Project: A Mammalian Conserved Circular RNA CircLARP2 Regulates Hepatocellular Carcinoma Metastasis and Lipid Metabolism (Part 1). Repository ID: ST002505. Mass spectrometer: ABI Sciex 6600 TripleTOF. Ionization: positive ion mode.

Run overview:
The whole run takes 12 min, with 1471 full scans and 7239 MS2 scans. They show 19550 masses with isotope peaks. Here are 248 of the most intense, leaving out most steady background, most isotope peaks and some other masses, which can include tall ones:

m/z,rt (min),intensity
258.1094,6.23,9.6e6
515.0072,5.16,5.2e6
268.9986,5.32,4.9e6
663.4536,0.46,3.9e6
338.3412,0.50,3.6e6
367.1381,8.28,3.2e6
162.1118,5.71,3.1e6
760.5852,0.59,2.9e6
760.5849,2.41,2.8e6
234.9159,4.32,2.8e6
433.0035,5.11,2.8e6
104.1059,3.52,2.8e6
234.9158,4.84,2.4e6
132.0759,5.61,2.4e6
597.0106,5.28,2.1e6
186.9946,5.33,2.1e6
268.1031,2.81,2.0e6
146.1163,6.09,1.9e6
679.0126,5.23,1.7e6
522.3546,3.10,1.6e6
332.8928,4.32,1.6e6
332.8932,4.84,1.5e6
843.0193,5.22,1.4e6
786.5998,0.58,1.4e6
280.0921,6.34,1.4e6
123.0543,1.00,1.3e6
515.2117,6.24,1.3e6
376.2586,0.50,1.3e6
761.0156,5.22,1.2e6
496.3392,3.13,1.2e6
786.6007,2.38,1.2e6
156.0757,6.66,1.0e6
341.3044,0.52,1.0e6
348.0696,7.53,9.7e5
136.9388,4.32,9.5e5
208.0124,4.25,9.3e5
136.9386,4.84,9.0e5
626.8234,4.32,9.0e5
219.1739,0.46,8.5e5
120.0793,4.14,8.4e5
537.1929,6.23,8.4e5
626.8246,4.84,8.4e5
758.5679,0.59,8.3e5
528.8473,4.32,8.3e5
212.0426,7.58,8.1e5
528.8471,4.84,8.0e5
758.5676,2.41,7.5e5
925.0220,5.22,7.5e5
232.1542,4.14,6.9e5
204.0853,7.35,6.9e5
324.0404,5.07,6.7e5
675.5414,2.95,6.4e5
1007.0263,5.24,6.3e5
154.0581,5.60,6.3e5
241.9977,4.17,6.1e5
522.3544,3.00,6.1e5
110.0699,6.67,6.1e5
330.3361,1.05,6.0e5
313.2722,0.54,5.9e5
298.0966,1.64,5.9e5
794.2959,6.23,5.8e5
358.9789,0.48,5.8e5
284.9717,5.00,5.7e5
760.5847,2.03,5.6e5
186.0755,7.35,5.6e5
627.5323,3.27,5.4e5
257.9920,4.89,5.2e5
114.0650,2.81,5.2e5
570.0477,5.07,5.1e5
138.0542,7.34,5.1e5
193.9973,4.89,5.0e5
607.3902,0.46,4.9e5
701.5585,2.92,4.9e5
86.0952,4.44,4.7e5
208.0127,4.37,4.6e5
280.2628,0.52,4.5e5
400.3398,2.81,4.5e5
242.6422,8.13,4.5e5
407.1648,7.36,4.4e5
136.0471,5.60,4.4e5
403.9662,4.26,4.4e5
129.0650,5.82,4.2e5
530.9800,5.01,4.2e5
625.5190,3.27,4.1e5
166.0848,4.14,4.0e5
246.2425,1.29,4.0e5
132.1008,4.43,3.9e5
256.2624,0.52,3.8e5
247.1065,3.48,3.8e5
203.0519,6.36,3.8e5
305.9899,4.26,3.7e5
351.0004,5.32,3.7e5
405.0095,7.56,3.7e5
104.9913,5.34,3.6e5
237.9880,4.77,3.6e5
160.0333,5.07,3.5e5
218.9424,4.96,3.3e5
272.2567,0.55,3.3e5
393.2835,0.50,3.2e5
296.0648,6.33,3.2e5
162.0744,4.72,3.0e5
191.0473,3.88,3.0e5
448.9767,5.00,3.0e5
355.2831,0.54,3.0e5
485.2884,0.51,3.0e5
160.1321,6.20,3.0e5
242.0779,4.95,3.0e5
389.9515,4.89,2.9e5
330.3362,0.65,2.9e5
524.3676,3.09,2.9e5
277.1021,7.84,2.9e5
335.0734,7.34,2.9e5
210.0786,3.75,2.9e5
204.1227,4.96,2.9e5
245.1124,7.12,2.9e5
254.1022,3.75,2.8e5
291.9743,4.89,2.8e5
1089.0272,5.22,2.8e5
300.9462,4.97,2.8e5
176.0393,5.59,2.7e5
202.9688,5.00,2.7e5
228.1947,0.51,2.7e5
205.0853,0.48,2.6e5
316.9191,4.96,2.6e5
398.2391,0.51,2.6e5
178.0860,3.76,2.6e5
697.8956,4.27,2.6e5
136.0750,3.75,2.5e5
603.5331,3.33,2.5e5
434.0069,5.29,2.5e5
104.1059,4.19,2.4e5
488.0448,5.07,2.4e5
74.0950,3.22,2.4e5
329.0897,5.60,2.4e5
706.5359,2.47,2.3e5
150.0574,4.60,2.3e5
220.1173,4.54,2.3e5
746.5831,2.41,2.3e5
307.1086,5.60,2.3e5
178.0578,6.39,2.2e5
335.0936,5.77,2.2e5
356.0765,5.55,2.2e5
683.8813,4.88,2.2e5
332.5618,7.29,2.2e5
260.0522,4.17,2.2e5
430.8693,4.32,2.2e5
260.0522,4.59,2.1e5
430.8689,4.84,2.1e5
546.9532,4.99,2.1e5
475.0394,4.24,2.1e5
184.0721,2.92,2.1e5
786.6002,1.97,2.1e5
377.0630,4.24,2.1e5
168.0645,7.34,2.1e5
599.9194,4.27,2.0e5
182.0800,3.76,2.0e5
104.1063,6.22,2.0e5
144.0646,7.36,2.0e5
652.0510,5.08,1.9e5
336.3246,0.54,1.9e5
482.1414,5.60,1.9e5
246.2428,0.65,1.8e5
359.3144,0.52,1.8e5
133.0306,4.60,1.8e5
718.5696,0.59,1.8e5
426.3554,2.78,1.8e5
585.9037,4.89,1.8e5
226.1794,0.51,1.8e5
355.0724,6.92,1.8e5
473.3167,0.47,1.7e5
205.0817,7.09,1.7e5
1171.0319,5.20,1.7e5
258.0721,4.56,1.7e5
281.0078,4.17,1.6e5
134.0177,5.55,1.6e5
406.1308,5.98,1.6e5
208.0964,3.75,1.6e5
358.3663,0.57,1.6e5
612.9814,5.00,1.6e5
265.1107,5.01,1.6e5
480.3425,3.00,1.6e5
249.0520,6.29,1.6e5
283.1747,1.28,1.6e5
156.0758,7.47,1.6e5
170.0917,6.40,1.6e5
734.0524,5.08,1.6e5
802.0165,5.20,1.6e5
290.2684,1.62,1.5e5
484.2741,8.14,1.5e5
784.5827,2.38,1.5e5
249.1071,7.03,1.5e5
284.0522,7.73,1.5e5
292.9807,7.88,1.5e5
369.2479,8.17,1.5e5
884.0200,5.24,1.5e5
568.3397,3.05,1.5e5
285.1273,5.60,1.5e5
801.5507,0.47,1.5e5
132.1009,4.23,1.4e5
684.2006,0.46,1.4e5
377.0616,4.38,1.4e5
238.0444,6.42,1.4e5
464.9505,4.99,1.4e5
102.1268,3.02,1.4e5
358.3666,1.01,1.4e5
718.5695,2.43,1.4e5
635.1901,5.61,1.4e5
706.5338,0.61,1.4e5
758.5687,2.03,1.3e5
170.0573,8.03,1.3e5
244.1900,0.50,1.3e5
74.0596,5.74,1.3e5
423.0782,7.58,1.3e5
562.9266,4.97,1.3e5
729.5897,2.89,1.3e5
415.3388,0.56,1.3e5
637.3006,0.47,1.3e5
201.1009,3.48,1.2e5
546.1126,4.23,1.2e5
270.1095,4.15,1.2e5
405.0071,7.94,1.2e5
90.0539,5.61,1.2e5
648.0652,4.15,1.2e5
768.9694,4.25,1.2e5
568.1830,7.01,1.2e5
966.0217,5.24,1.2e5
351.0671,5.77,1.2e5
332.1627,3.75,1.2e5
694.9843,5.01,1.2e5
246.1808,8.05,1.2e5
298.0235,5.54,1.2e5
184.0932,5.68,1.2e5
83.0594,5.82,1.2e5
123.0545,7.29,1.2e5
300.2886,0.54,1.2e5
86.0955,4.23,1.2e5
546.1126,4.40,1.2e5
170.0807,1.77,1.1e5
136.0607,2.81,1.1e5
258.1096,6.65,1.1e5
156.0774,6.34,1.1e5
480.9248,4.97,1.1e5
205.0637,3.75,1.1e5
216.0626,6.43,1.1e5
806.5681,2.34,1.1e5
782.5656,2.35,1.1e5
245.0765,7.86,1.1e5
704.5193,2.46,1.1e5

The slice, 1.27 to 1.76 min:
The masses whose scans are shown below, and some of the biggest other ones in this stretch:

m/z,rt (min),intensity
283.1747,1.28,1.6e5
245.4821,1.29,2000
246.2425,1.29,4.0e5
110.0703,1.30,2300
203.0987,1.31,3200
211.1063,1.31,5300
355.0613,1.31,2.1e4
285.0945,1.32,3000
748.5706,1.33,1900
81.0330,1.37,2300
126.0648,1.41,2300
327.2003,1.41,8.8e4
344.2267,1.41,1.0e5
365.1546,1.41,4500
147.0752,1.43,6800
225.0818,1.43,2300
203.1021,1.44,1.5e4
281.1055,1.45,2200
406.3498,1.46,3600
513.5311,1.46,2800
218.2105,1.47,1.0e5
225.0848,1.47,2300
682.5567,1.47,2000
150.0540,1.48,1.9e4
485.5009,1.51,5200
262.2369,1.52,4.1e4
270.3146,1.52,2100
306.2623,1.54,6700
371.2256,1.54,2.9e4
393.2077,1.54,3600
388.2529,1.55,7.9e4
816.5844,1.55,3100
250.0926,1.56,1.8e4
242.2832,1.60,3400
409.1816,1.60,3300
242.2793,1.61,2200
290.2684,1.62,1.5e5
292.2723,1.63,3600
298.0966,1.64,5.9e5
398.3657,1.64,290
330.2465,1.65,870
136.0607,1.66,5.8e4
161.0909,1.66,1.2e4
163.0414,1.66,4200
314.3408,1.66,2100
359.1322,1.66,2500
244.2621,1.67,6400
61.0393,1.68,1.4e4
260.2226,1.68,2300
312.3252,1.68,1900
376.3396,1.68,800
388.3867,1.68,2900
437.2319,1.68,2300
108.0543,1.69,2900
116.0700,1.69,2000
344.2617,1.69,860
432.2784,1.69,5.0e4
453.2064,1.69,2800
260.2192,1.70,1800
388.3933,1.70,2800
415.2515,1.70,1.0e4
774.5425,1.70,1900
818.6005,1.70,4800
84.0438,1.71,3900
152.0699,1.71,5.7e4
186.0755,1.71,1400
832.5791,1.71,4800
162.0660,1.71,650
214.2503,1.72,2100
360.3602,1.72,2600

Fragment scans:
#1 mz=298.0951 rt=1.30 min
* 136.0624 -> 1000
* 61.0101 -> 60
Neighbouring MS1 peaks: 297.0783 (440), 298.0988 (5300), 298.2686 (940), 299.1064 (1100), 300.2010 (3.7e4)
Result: Level 2: 5'-methylthioadenosine | C11H15N5O3S | [M+H]+ | OC1C(CSC)OC(n2cnc3c(N)ncnc32)C1O Stereochemistry is not determined. Class: 5-deoxyribonucleosides.
Assigned peaks: m/z 136.0624 C5H6N5+ protonated adenine; m/z 61.0101 C2H5S+

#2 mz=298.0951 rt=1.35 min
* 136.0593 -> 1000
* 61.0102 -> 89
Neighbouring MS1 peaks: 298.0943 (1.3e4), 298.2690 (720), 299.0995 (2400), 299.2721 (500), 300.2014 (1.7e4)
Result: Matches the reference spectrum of 5'-methylthioadenosine. Formula C11H15N5O3S, ion [M+H]+, structure CSCC1OC(n2cnc3c(N)ncnc32)C(O)C1O. (Nucleosides, nucleotides, and analogues > 5-deoxyribonucleosides).
Assigned peaks: m/z 61.0102 C2H5S+

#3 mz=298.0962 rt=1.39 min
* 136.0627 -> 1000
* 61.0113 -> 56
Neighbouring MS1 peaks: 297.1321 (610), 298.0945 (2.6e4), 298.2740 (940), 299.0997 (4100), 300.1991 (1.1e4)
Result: Neutral formula C11H15N5O3S ([M+H]+); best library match 5'-methylthioadenosine, SMILES c1(N)ncnc2c1ncn2C1OC(CSC)C(O)C1O. Compound class: 5-deoxyribonucleosides.
Assigned peaks: m/z 61.0113 C2H5S+

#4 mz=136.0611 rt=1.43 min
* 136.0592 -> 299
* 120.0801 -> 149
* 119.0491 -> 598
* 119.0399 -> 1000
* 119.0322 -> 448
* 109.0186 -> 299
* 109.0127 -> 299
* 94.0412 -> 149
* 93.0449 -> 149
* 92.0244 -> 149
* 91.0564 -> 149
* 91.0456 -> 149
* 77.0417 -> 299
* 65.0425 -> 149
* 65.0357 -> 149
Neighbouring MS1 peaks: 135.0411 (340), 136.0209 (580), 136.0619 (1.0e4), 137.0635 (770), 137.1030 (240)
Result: Appears at about the same time as scan 2, which has this ion among its fragments, so it may be a piece broken off in the ion source. From this scan alone: Best ion formula, uncertain: C5H6N5+. Much of the strong signal is not assigned to this ion.

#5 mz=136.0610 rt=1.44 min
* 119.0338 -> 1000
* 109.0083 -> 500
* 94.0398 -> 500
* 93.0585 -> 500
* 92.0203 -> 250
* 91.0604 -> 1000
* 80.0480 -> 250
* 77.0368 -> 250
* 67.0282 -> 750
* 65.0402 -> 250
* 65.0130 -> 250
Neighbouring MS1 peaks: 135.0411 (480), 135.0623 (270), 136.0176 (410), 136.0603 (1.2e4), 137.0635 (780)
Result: Appears at about the same time as scan 2, whose fragments include this mass, so it may be a piece broken off in the ion source. Without that clue: Losses from the precursor: NH3 to 119.0338. Low-mass fragments fit 67.0282 C3H3N2+.

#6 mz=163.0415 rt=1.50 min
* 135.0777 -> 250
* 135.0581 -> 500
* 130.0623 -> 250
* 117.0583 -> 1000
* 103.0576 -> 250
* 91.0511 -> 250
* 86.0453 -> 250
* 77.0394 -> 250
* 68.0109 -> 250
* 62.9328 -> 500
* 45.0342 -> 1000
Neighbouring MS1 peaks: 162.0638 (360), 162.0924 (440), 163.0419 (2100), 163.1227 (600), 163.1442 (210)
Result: Low-mass fragments fit 77.0394 C6H5+, 45.0342 C2H5O+.

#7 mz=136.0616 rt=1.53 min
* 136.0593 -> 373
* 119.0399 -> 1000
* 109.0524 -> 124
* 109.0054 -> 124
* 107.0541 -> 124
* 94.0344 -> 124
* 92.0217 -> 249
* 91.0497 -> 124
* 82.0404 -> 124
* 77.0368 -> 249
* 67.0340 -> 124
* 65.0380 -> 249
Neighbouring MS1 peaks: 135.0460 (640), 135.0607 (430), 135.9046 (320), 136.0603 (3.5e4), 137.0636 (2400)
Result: Appears at about the same time as scan 2, whose fragments include this mass, so it may be a piece broken off in the ion source. From this scan alone: Ion formula C5H6N5+; adduct and structure open. Much of the strong signal is not assigned to this ion.

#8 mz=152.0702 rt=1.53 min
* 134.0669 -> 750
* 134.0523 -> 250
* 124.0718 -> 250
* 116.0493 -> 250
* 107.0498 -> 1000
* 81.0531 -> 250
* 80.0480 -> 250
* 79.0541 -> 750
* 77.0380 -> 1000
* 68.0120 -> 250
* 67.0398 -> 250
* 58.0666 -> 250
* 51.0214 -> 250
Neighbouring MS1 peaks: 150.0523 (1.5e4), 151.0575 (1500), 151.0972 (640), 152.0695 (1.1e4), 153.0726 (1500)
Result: Likely formula C8H9NO2 ([M+H]+, ion C8H10NO2+). (p = 0.86).
Possible structures for C8H9NO2 [M+H]+ (probability): 2-Phenoxyacetamide, NC(=O)COc1ccccc1, p=0.09; 4,5,6,7-tetrahydroisoindole-1,3-dione, O=C1NC(=O)C2=C1CCCC2, p=0.06; Phenylglycine, NC(C(=O)O)c1ccccc1, p=0.04; none of these, p=0.81
Assigned peaks: m/z 116.0493 C8H6N+; m/z 107.0498 C7H7O+; m/z 79.0541 C6H7+; m/z 77.0380 C6H5+; m/z 68.0120 C3H2NO+

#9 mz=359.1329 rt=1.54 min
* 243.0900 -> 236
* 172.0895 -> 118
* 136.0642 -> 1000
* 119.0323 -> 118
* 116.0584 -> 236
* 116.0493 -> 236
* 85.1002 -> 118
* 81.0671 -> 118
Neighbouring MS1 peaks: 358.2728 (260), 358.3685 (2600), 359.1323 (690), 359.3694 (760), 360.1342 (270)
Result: Low-mass fragments fit 116.0493 C8H6N+, 85.1002 C6H13+. The spectrum may be mixed.

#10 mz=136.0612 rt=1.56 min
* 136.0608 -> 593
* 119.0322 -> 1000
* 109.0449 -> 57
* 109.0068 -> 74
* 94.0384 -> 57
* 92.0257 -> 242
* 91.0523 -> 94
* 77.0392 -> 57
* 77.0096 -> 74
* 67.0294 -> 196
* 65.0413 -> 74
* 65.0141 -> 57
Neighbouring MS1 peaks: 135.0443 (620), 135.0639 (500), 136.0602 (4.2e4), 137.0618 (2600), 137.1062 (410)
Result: This mass peaks at the same time as that of scan 2, whose fragments include this mass, so it may be a piece broken off in the ion source. Without that clue: Ion formula C5H6N5+; adduct and structure open. A better scan would help confirm this.

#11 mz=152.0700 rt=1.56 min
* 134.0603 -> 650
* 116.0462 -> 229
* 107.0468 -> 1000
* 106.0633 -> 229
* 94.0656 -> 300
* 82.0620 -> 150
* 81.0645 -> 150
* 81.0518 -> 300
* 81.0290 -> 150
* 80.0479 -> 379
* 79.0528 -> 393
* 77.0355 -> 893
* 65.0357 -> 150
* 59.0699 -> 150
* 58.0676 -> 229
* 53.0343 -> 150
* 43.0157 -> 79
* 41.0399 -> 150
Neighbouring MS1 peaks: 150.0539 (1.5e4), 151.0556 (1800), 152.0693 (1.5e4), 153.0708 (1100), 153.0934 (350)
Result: Ion formula C8H10NO2+; adduct and structure open. A better scan would help confirm this. Much of the strong signal is not assigned to this ion.

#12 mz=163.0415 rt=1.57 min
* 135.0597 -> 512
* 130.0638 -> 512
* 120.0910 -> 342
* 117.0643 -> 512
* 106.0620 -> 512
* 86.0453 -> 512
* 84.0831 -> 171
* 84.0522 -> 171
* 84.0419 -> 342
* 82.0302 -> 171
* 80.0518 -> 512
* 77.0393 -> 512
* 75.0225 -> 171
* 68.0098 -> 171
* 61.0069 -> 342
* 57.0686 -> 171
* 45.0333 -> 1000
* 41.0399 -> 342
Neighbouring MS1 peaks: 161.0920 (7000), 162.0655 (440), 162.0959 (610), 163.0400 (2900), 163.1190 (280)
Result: Low-mass fragments fit 77.0393 C6H5+, 57.0686 C4H9+, 45.0333 C2H5O+, 41.0399 C3H5+.

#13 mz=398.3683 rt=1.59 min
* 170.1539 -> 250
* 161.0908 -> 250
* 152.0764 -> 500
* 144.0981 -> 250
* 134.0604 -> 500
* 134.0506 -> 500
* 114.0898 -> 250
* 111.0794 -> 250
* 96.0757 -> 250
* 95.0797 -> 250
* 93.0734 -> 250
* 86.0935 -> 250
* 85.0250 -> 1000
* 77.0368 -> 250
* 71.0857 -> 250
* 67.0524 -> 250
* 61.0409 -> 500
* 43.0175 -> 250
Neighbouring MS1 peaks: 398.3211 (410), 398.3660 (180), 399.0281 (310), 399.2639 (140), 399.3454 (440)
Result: Low-mass fragments fit 161.0908 C6H13N2O3+, 71.0857 C5H11+, 43.0175 C2H3O+. The spectrum may be mixed.

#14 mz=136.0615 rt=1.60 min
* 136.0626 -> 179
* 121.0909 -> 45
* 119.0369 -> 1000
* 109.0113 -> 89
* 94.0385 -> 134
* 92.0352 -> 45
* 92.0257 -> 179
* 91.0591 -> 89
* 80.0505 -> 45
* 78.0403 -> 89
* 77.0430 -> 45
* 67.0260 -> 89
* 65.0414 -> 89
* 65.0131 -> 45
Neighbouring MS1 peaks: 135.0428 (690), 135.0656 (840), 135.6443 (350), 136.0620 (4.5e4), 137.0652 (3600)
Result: This mass peaks at the same time as that of scan 2, whose fragments include this mass, so it may be a piece broken off in the ion source. Without that clue: Ion formula C5H6N5+; adduct and structure open. A better scan would help confirm this.

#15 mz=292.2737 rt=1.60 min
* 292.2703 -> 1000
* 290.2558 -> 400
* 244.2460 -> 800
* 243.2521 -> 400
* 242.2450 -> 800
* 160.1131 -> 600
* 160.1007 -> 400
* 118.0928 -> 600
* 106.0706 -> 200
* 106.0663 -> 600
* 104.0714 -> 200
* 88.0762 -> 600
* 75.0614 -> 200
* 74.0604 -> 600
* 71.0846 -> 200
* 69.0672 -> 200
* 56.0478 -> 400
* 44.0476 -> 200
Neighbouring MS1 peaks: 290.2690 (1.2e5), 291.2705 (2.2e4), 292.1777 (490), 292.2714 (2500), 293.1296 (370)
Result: Low-mass fragments fit 88.0762 C4H10NO+, 74.0604 C3H8NO+, 71.0846 C5H11+.

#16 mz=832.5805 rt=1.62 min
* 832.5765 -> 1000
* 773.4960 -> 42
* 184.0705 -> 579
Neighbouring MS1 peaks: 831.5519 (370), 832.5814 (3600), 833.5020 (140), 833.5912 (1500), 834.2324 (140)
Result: Best ion formula, uncertain: C48H83NO8P+. A better scan would help confirm this.

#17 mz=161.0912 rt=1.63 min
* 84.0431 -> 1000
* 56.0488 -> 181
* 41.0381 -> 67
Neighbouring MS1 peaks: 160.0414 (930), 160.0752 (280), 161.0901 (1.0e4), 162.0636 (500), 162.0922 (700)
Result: Ion formula C6H13N2O3+; adduct and structure open. (p = 1.00).
Assigned peaks: m/z 84.0431 C4H6NO+; m/z 56.0488 C3H6N+; m/z 41.0381 C3H5+

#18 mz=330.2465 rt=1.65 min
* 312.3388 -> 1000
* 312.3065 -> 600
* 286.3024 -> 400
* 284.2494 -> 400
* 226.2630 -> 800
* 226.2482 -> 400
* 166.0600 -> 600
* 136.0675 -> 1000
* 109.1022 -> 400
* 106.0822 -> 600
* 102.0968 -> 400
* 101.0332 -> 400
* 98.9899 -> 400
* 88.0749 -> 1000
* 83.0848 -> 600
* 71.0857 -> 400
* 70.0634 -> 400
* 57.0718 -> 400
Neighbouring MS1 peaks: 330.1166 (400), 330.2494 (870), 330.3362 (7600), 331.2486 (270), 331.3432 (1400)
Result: Low-mass fragments fit 109.1022 C8H13+, 101.0332 C3H5N2O2+, 88.0749 C4H10NO+, 83.0848 C6H11+, 71.0857 C5H11+. The spectrum may be mixed.

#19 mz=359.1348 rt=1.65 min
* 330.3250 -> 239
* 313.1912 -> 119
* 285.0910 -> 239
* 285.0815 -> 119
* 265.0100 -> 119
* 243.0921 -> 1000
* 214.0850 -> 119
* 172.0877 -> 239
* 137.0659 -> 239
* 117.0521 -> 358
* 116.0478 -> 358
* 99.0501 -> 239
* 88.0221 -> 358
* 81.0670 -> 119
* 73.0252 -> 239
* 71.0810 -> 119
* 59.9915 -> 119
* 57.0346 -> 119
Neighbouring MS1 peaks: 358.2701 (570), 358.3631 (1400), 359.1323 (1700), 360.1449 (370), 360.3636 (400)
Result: Best ion formula, uncertain: C17H19N4O5+. Much of the strong signal is not assigned to this ion.

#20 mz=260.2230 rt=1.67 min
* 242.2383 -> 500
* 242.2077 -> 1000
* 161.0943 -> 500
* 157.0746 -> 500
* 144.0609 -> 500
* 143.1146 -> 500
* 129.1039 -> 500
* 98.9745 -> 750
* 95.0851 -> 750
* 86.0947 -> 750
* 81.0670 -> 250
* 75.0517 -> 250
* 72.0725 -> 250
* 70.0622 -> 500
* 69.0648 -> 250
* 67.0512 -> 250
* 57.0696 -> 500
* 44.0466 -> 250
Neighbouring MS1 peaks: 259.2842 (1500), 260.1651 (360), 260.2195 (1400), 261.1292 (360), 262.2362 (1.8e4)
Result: Best ion formula, uncertain: C14H30NO3+. A better scan would help confirm this. Much of the strong signal is not assigned to this ion.

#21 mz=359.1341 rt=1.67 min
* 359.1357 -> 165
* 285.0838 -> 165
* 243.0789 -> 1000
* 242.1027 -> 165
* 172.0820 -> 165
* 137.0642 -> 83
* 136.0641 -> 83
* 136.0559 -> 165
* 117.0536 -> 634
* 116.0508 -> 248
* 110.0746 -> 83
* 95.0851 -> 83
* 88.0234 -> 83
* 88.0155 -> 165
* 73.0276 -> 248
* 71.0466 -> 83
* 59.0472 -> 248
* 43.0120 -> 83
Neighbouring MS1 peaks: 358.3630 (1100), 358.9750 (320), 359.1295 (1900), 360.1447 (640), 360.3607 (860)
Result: Low-mass fragments fit 117.0536 C5H9O3+, 73.0276 C3H5O2+.

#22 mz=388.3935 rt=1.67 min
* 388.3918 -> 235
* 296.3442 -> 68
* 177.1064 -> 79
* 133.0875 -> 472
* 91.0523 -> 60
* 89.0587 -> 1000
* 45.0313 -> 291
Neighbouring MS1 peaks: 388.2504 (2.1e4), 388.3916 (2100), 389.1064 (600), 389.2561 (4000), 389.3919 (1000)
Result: Best ion formula, uncertain: C27H50N+. Much of the strong signal is not assigned to this ion. The spectrum may be mixed.

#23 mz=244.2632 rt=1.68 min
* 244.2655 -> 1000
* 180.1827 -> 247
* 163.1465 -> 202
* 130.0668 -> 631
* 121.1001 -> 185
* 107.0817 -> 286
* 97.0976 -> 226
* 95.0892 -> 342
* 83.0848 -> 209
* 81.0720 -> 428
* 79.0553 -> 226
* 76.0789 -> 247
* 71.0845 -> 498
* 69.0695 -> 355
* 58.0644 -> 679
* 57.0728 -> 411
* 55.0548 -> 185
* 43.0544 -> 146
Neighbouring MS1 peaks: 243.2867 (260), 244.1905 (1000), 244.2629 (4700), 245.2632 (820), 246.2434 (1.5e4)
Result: Best ion formula, uncertain: C15H34NO+. Much of the strong signal is not assigned to this ion.

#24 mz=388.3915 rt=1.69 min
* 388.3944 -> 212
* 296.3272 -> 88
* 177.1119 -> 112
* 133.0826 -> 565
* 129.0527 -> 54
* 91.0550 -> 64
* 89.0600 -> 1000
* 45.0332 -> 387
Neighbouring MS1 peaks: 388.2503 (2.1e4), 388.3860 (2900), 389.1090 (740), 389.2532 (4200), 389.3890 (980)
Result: Best ion formula, uncertain: C27H50N+. Much of the strong signal is not assigned to this ion.

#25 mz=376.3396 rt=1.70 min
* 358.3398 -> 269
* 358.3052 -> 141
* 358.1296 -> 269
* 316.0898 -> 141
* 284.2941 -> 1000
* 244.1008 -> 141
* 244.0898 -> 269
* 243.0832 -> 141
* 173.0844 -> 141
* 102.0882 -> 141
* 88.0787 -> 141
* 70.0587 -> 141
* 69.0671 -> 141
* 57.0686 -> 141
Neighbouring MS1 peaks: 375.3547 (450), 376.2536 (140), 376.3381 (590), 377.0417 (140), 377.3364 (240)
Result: Low-mass fragments fit 57.0686 C4H9+. Ranked ion formulas (unconfirmed): C21H46NO4+ 0.13.

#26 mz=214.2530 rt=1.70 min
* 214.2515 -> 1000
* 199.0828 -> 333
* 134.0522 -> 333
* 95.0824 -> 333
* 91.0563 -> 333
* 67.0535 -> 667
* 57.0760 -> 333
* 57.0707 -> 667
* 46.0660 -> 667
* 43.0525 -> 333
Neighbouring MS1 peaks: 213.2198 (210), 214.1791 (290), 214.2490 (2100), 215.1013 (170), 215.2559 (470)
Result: Likely formula C14H31N ([M+H]+, ion C14H32N+).

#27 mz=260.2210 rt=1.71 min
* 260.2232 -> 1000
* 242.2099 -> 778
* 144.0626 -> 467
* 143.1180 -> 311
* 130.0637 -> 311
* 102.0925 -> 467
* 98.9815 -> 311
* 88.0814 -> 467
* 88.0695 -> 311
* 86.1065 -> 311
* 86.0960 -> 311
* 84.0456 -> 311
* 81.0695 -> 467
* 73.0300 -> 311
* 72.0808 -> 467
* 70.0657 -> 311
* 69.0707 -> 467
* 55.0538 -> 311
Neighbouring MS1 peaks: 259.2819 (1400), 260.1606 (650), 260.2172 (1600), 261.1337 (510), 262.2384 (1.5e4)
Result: Best ion formula, uncertain: C14H30NO3+.

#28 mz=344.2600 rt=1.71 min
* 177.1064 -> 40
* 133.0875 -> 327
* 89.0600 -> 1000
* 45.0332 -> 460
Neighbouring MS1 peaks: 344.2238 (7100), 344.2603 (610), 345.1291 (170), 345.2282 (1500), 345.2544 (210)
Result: Best ion formula, uncertain: C22H34NO2+. The call may need more than this one scan. (p = 0.63) The spectrum may be mixed.
Assigned peaks: m/z 45.0332 C2H5O+

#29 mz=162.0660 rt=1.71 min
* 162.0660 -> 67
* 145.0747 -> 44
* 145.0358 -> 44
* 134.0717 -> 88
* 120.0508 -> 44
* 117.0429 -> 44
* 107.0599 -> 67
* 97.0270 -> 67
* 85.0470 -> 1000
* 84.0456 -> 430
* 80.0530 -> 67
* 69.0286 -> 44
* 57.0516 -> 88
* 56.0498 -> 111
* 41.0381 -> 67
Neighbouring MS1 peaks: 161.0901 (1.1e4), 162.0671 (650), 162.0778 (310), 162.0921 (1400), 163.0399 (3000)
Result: Low-mass fragments fit 84.0456 C4H6NO+, 56.0498 C3H6N+, 41.0381 C3H5+. The spectrum may be mixed.

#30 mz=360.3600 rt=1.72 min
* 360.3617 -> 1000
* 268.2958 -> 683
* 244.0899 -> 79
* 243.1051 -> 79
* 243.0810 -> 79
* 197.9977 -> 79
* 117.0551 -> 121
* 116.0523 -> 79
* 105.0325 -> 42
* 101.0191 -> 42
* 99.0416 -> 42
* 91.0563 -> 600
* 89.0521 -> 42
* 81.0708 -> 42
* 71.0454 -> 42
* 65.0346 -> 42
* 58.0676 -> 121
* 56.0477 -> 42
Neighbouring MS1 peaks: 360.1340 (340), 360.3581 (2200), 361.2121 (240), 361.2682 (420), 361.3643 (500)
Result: [M]+ of C25H46N; a weak lead is Cetalkonium, CCCCCCCCCCCCCCCC[N+](C)(C)Cc1ccccc1 or something close to it. Much of the strong signal is not assigned to this ion.

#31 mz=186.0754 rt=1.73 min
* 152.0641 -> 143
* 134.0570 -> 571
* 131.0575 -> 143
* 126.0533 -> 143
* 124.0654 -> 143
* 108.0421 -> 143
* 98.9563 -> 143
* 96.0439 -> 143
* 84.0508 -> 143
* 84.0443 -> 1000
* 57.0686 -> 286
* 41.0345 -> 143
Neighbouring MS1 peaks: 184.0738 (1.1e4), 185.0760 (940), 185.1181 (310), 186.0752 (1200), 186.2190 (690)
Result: Best ion formula, uncertain: C8H12NO4+. (p = 0.83).
Assigned peaks: m/z 96.0439 C5H6NO+; m/z 84.0443 C4H6NO+; m/z 57.0686 C4H9+

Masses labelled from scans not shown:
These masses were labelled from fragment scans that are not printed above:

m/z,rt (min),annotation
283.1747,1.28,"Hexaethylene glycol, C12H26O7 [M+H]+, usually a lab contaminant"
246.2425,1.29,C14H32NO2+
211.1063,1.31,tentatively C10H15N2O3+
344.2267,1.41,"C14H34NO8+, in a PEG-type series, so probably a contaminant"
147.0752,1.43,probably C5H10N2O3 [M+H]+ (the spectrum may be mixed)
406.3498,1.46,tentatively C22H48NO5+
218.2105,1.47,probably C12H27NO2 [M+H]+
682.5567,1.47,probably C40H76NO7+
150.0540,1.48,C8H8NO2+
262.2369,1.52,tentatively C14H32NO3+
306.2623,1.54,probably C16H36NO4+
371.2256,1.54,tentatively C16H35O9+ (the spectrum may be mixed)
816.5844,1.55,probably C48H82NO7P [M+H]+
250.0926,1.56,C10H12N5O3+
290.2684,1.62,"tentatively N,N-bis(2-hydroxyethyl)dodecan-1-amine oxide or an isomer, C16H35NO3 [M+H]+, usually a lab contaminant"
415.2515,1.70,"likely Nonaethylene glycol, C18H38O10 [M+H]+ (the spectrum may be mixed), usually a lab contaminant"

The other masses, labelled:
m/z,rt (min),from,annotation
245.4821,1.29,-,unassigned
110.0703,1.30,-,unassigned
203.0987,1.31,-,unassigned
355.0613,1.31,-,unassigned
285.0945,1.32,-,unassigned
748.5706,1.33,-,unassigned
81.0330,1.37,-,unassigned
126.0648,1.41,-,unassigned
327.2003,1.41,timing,"probably [M+H]+ of the molecule that gives 344.2267 (C14H30O8), in a PEG-type series, so probably a contaminant"
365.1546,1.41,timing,"probably [M+K]+ of the molecule that gives 344.2267 (C14H30O8), in a PEG-type series, so probably a contaminant"
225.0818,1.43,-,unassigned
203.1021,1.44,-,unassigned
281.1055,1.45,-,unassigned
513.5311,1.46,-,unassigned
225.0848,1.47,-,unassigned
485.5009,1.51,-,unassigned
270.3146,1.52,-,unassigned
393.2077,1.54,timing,probably [M+Na]+ of the molecule that gives 371.2256 (tentatively C16H34O9)
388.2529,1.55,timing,probably [M+NH4]+ of the molecule that gives 371.2256 (tentatively C16H34O9)
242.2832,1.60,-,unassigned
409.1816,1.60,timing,probably [M+K]+ of the molecule that gives 371.2256 (tentatively C16H34O9)
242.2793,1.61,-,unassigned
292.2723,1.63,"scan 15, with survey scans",probably an isotope peak of 290.2684
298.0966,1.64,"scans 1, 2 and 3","putatively 5'-methylthioadenosine, C11H15N5O3S [M+H]+"
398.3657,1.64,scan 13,unassigned
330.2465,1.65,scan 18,unassigned
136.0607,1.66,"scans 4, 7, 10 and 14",tentatively C5H6N5+ (the spectrum may be mixed)
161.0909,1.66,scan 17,C6H13N2O3+
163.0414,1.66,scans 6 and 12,unassigned
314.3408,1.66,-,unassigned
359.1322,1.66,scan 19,tentatively C17H19N4O5+ (the spectrum may be mixed)
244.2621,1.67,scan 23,tentatively C15H34NO+ (the spectrum may be mixed)
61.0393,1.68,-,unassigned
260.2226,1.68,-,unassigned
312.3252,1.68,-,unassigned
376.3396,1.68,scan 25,unassigned
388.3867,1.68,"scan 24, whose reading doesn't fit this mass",unassigned
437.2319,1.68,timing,"probably [M+Na]+ of the molecule that gives 415.2515 (likely Nonaethylene glycol), usually a lab contaminant"
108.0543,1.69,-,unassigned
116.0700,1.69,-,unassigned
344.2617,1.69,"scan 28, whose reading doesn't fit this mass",unassigned
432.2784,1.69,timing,"probably [M+NH4]+ of the molecule that gives 415.2515 (likely Nonaethylene glycol), usually a lab contaminant"
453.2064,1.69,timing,"probably [M+K]+ of the molecule that gives 415.2515 (likely Nonaethylene glycol), usually a lab contaminant"
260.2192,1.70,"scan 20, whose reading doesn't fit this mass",unassigned
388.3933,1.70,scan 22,tentatively C27H50N+ (the spectrum may be mixed)
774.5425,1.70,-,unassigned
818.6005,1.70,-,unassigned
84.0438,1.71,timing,probably an in-source fragment of the molecule that gives 161.0909 (C6H13N2O3+)
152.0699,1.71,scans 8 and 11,probably C8H9NO2 [M+H]+
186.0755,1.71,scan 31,tentatively C8H12NO4+
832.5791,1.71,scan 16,tentatively C48H83NO8P+
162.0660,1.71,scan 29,unassigned
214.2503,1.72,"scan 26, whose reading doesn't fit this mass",unassigned
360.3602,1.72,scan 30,"tentatively Cetalkonium or an isomer, C25H46N [M]+ (the spectrum may be mixed), usually a lab contaminant"

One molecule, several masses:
- At 1.41 min, 3 masses probably come from one molecule, C14H30O8, in a PEG-type series, so probably a contaminant: 344.2267 [M+NH4]+, 327.2003 [M+H]+ and 365.1546 [M+K]+.
- At 1.54 min, 4 masses probably come from one molecule, C16H34O9: 371.2256 [M+H]+, 393.2077 [M+Na]+, 388.2529 [M+NH4]+ and 409.1816 [M+K]+.
- At 1.70 min, 4 masses probably come from one molecule, likely Nonaethylene glycol (C18H38O10), usually a lab contaminant: 415.2515 [M+H]+, 437.2319 [M+Na]+, 432.2784 [M+NH4]+ and 453.2064 [M+K]+.